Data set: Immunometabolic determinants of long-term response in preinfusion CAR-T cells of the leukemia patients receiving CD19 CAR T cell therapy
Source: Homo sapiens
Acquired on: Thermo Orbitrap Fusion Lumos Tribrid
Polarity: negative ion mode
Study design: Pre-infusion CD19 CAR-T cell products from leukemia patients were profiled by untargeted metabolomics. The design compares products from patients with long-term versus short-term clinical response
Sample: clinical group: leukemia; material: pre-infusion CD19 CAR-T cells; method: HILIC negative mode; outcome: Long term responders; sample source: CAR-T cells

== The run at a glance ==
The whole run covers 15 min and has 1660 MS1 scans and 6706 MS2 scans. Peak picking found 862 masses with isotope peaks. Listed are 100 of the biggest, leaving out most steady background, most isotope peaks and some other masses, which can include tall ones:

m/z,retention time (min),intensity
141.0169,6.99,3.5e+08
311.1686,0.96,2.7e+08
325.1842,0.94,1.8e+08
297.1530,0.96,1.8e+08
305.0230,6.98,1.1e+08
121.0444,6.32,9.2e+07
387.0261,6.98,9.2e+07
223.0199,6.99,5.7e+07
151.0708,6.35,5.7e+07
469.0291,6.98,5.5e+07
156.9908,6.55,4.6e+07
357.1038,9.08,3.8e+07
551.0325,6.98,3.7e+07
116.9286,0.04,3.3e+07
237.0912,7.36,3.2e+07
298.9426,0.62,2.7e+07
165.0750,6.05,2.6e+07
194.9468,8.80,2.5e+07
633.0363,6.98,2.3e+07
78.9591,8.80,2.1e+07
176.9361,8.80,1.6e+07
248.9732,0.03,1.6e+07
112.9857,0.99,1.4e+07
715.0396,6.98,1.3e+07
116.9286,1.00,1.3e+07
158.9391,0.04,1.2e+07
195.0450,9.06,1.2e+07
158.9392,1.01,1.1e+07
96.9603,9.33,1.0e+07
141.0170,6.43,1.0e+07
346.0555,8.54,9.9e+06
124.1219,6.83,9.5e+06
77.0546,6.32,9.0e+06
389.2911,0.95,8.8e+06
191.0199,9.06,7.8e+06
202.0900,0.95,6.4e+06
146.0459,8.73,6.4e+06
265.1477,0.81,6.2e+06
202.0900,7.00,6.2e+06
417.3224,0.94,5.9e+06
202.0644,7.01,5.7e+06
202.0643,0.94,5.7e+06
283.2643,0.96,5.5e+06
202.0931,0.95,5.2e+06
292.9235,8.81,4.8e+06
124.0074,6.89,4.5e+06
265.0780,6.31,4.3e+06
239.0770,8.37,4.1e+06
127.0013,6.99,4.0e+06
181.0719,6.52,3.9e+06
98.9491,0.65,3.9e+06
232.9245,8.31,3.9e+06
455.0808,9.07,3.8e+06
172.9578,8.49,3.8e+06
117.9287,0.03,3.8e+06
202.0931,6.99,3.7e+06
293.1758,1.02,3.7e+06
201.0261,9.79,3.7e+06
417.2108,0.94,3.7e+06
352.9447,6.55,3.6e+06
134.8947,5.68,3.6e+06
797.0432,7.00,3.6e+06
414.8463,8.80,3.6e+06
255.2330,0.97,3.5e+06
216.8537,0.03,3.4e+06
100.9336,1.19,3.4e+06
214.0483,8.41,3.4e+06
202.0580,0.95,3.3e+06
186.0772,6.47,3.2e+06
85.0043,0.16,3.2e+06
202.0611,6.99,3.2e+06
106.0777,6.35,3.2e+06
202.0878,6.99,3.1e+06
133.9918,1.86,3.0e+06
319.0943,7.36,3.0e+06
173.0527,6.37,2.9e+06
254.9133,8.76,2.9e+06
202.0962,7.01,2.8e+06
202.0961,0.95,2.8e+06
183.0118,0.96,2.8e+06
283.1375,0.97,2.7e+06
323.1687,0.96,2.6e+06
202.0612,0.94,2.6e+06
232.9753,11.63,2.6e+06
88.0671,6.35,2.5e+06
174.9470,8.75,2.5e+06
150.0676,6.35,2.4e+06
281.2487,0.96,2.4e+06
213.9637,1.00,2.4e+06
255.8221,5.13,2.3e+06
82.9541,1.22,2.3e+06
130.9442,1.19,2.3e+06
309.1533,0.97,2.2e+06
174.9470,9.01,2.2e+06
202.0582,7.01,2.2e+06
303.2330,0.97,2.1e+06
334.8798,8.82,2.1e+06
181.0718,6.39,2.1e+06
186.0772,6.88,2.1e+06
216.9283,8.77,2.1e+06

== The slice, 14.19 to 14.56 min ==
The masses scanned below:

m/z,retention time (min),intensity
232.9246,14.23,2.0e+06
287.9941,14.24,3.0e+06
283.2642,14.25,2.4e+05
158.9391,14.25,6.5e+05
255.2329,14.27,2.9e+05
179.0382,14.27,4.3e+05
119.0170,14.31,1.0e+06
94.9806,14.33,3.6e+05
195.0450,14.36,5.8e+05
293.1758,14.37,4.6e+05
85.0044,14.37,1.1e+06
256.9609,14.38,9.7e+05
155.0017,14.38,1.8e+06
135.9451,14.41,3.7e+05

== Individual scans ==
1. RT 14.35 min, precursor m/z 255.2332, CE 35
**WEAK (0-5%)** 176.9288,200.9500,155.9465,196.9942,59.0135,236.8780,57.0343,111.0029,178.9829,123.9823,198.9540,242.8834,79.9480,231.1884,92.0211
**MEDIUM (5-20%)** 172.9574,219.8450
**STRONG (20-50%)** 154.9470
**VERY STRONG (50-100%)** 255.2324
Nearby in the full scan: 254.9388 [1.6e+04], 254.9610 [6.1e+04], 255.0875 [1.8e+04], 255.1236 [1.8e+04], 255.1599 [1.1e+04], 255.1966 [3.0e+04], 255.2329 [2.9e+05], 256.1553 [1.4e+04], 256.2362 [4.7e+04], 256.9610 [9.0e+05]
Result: Ion formula C16H31O2-; adduct and structure open.

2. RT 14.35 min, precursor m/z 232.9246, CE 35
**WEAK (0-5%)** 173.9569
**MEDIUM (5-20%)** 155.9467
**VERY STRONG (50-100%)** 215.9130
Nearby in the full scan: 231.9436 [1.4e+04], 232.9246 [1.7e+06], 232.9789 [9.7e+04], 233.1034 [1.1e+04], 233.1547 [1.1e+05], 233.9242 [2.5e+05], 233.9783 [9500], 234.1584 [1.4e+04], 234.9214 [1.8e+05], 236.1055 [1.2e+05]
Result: Likely inorganic or metal-containing ion.

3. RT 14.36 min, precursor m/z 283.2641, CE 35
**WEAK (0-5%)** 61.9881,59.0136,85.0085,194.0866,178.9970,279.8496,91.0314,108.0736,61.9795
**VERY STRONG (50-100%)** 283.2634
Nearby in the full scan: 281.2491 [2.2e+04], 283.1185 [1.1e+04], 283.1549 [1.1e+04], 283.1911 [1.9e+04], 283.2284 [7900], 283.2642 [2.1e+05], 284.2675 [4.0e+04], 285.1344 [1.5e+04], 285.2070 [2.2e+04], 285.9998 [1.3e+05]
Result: Tentative composition C18H35O2-.

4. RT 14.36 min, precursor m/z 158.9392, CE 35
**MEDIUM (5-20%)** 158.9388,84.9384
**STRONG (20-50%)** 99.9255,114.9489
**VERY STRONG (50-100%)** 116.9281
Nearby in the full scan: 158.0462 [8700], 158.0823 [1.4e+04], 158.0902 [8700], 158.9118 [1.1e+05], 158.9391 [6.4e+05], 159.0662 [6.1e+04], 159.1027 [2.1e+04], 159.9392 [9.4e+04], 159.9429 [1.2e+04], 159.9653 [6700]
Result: Likely inorganic or metal-containing ion.

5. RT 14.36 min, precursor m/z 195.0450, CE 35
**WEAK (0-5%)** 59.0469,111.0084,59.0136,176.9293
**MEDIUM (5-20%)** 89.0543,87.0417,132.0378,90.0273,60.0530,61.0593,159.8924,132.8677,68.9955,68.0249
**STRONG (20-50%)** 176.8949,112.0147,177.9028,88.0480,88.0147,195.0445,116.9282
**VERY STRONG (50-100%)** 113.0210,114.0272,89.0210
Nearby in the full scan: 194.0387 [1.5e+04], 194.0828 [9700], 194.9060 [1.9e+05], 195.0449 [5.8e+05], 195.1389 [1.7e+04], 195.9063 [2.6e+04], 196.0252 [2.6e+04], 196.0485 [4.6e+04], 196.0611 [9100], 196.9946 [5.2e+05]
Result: Tentative composition C5H11N2O4S-. The call may need more than this one scan. Much of the strong signal is not assigned to this ion.

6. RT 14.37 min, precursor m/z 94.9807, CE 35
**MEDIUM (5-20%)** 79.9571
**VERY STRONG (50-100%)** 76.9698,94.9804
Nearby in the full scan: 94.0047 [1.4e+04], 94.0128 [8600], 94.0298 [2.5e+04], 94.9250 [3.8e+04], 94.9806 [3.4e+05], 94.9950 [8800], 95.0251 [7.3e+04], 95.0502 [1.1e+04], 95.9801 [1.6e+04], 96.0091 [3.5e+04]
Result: Likely inorganic or metal-containing ion.

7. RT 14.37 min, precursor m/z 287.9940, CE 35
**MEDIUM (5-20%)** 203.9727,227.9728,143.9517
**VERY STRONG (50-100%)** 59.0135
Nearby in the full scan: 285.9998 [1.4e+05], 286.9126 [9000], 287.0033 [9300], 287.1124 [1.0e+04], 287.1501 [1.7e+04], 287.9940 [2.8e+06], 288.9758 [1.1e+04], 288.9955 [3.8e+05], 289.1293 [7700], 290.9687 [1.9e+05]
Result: By mass alone: 59.0135 C2H3O2-. Formula candidates: C8H8N3O5P2-, score 0.10; C8H6N3O7S-, score 0.09.

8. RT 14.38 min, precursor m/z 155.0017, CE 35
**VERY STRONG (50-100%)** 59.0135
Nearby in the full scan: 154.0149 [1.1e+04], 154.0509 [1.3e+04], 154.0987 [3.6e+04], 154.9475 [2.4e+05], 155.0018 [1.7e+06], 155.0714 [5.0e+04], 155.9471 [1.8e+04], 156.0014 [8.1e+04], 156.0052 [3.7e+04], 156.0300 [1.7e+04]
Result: Tentative composition C3H7O5S-. The call may need more than this one scan.
Peak formulas, by exact mass:
- 59.0135 C2H3O2-
Ranked candidates for C3H8O5S [M-H]-:
- LLQ, O=S(=O)(O)CC(O)CO 45%
- 2,2-dihydroxypropane-1-sulfonic acid, CC(O)(O)CS(=O)(=O)O 3%
- other 52%

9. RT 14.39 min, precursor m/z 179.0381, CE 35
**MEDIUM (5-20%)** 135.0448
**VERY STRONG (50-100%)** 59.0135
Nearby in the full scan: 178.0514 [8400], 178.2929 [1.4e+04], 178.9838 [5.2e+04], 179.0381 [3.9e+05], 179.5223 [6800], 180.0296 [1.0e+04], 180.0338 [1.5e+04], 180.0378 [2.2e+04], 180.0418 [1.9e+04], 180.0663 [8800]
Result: Tentative composition C6H11O4S-.
Peak formulas, by exact mass:
- 59.0135 C2H3O2-

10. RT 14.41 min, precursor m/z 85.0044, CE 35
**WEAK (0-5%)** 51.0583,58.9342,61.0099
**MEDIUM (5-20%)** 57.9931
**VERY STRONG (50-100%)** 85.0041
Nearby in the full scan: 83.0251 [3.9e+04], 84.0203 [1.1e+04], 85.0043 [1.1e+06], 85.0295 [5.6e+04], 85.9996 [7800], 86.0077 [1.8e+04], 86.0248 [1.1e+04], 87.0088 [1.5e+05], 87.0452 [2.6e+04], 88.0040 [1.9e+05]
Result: C2HN2O2-; most likely C2H2N2O2 as [M-H]-. No structure assigned.
Peak formulas, by exact mass:
- 85.0041 precursor
- 57.9931 CNO2-
Ranked candidates for C2H2N2O2 [M-H]-:
- 1-cyano-N-hydroxyformamide, N#CC(=O)NO 26%
- other 74%

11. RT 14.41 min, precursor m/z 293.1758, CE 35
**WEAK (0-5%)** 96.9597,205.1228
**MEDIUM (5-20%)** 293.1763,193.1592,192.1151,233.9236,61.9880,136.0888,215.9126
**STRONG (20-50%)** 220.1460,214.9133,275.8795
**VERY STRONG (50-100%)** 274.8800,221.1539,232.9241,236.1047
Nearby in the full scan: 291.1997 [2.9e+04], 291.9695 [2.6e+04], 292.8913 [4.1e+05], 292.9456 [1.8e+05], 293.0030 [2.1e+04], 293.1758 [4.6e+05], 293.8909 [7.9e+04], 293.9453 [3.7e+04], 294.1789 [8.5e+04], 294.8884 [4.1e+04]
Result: C17H25O4-; most likely C17H26O4 as [M-H]-. No structure assigned. The spectrum may be mixed.

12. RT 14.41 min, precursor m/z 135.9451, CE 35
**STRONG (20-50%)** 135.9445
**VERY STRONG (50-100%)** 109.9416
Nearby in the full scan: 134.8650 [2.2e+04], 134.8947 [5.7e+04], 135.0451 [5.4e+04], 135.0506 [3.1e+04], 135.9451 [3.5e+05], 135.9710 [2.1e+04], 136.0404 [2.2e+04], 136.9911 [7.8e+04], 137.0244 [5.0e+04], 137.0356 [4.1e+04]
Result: Likely inorganic or metal-containing ion. This scan alone may not settle the call.

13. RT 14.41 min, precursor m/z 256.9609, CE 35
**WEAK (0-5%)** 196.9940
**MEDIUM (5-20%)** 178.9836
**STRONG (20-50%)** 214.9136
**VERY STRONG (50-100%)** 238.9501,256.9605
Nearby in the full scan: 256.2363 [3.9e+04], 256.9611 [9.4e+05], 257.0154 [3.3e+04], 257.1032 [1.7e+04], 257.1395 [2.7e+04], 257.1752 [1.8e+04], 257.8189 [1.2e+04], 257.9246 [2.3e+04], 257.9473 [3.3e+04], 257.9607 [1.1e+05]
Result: Likely inorganic or metal-containing ion.

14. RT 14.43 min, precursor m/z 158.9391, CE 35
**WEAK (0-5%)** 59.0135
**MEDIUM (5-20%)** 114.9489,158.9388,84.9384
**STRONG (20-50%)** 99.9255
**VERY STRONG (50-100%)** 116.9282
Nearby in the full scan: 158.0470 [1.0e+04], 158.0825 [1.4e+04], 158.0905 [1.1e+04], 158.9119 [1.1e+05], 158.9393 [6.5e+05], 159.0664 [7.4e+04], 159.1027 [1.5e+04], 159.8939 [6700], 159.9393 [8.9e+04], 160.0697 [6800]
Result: Likely inorganic or metal-containing ion.

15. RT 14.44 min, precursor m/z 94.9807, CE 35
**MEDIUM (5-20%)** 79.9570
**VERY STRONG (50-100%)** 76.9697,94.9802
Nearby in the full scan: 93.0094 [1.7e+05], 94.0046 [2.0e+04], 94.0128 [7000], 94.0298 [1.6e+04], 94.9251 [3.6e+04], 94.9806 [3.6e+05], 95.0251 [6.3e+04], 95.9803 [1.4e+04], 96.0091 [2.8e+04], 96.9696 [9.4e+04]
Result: Likely inorganic or metal-containing ion.

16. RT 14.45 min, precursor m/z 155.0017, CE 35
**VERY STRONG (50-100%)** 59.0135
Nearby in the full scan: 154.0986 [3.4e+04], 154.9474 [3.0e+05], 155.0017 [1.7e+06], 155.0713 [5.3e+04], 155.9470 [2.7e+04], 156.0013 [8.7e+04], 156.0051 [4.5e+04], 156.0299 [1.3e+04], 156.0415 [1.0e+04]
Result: Tentative composition C3H7O5S-. The call may need more than this one scan.
Peak formulas, by exact mass:
- 59.0135 C2H3O2-
Ranked candidates for C3H8O5S [M-H]-:
- LLQ, O=S(=O)(O)CC(O)CO 45%
- 2,2-dihydroxypropane-1-sulfonic acid, CC(O)(O)CS(=O)(=O)O 3%
- other 52%

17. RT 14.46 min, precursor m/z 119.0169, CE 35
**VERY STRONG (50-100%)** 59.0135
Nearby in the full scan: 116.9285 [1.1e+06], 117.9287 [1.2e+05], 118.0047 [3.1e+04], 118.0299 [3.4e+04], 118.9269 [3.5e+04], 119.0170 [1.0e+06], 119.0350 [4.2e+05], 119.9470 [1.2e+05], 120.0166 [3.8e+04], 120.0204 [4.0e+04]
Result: C4H7O2S-; most likely C4H8O2S as [M-H]-. No structure assigned.
Peak formulas, by exact mass:
- 59.0135 C2H3O2-
Ranked candidates for C4H8O2S [M-H]-:
- 3-(Methylthio)propionic acid, CSCCC(=O)O 16%
- 2-sulfanylethyl acetate, CC(=O)OCCS 3%
- other 81%

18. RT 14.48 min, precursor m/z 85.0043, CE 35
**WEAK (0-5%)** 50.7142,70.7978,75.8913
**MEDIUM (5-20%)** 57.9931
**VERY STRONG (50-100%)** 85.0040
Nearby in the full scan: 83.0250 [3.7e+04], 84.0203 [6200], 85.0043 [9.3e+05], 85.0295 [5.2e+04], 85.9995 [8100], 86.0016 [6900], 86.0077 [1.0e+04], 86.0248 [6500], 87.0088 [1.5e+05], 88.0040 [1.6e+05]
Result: C2HN2O2-; most likely C2H2N2O2 as [M-H]-. No structure assigned. This scan alone may not settle the call.
Peak formulas, by exact mass:
- 85.0040 precursor
- 57.9931 CNO2-

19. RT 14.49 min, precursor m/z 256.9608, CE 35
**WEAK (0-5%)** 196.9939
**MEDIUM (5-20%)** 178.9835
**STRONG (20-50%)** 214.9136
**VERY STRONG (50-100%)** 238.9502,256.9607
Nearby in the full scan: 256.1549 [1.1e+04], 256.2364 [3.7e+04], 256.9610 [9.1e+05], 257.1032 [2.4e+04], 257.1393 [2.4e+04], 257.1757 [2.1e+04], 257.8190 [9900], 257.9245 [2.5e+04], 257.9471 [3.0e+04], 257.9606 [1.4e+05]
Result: Likely inorganic or metal-containing ion.

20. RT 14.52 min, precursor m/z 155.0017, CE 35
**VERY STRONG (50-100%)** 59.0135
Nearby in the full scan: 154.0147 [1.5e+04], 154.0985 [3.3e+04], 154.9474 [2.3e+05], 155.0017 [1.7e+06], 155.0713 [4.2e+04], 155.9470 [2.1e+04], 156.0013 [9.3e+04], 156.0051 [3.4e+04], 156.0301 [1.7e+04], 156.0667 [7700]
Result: Tentative composition C3H7O5S-. The call may need more than this one scan.
Peak formulas, by exact mass:
- 59.0135 C2H3O2-
Ranked candidates for C3H8O5S [M-H]-:
- LLQ, O=S(=O)(O)CC(O)CO 45%
- 2,2-dihydroxypropane-1-sulfonic acid, CC(O)(O)CS(=O)(=O)O 3%
- other 52%

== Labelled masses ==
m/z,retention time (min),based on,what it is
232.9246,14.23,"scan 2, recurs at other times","probably an inorganic or metal-containing ion (perhaps background, or a peak's tail)"
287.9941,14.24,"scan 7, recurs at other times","unknown (perhaps background, or a peak's tail)"
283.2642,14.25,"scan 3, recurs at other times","tentatively C18H35O2- (perhaps background, or a peak's tail)"
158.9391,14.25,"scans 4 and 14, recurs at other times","probably an inorganic or metal-containing ion (perhaps background, or a peak's tail)"
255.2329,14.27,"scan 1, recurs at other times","probably C16H31O2- (perhaps background, or a peak's tail)"
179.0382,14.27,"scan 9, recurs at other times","tentatively C6H11O4S- (perhaps background, or a peak's tail)"
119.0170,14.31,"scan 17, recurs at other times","probably C4H8O2S [M-H]- (perhaps background, or a peak's tail)"
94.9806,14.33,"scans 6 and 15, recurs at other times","probably an inorganic or metal-containing ion (perhaps background, or a peak's tail)"
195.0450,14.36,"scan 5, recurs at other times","tentatively C5H11N2O4S- (the spectrum may be mixed) (perhaps background, or a peak's tail)"
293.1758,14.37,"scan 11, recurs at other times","probably C17H26O4 [M-H]- (the spectrum may be mixed) (perhaps background, or a peak's tail)"
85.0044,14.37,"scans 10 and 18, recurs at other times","probably C2H2N2O2 [M-H]- (perhaps background, or a peak's tail)"
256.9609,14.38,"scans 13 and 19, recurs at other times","probably an inorganic or metal-containing ion (perhaps background, or a peak's tail)"
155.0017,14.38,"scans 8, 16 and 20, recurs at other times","tentatively C3H7O5S- (perhaps background, or a peak's tail)"
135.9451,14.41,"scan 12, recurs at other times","probably an inorganic or metal-containing ion (perhaps background, or a peak's tail)"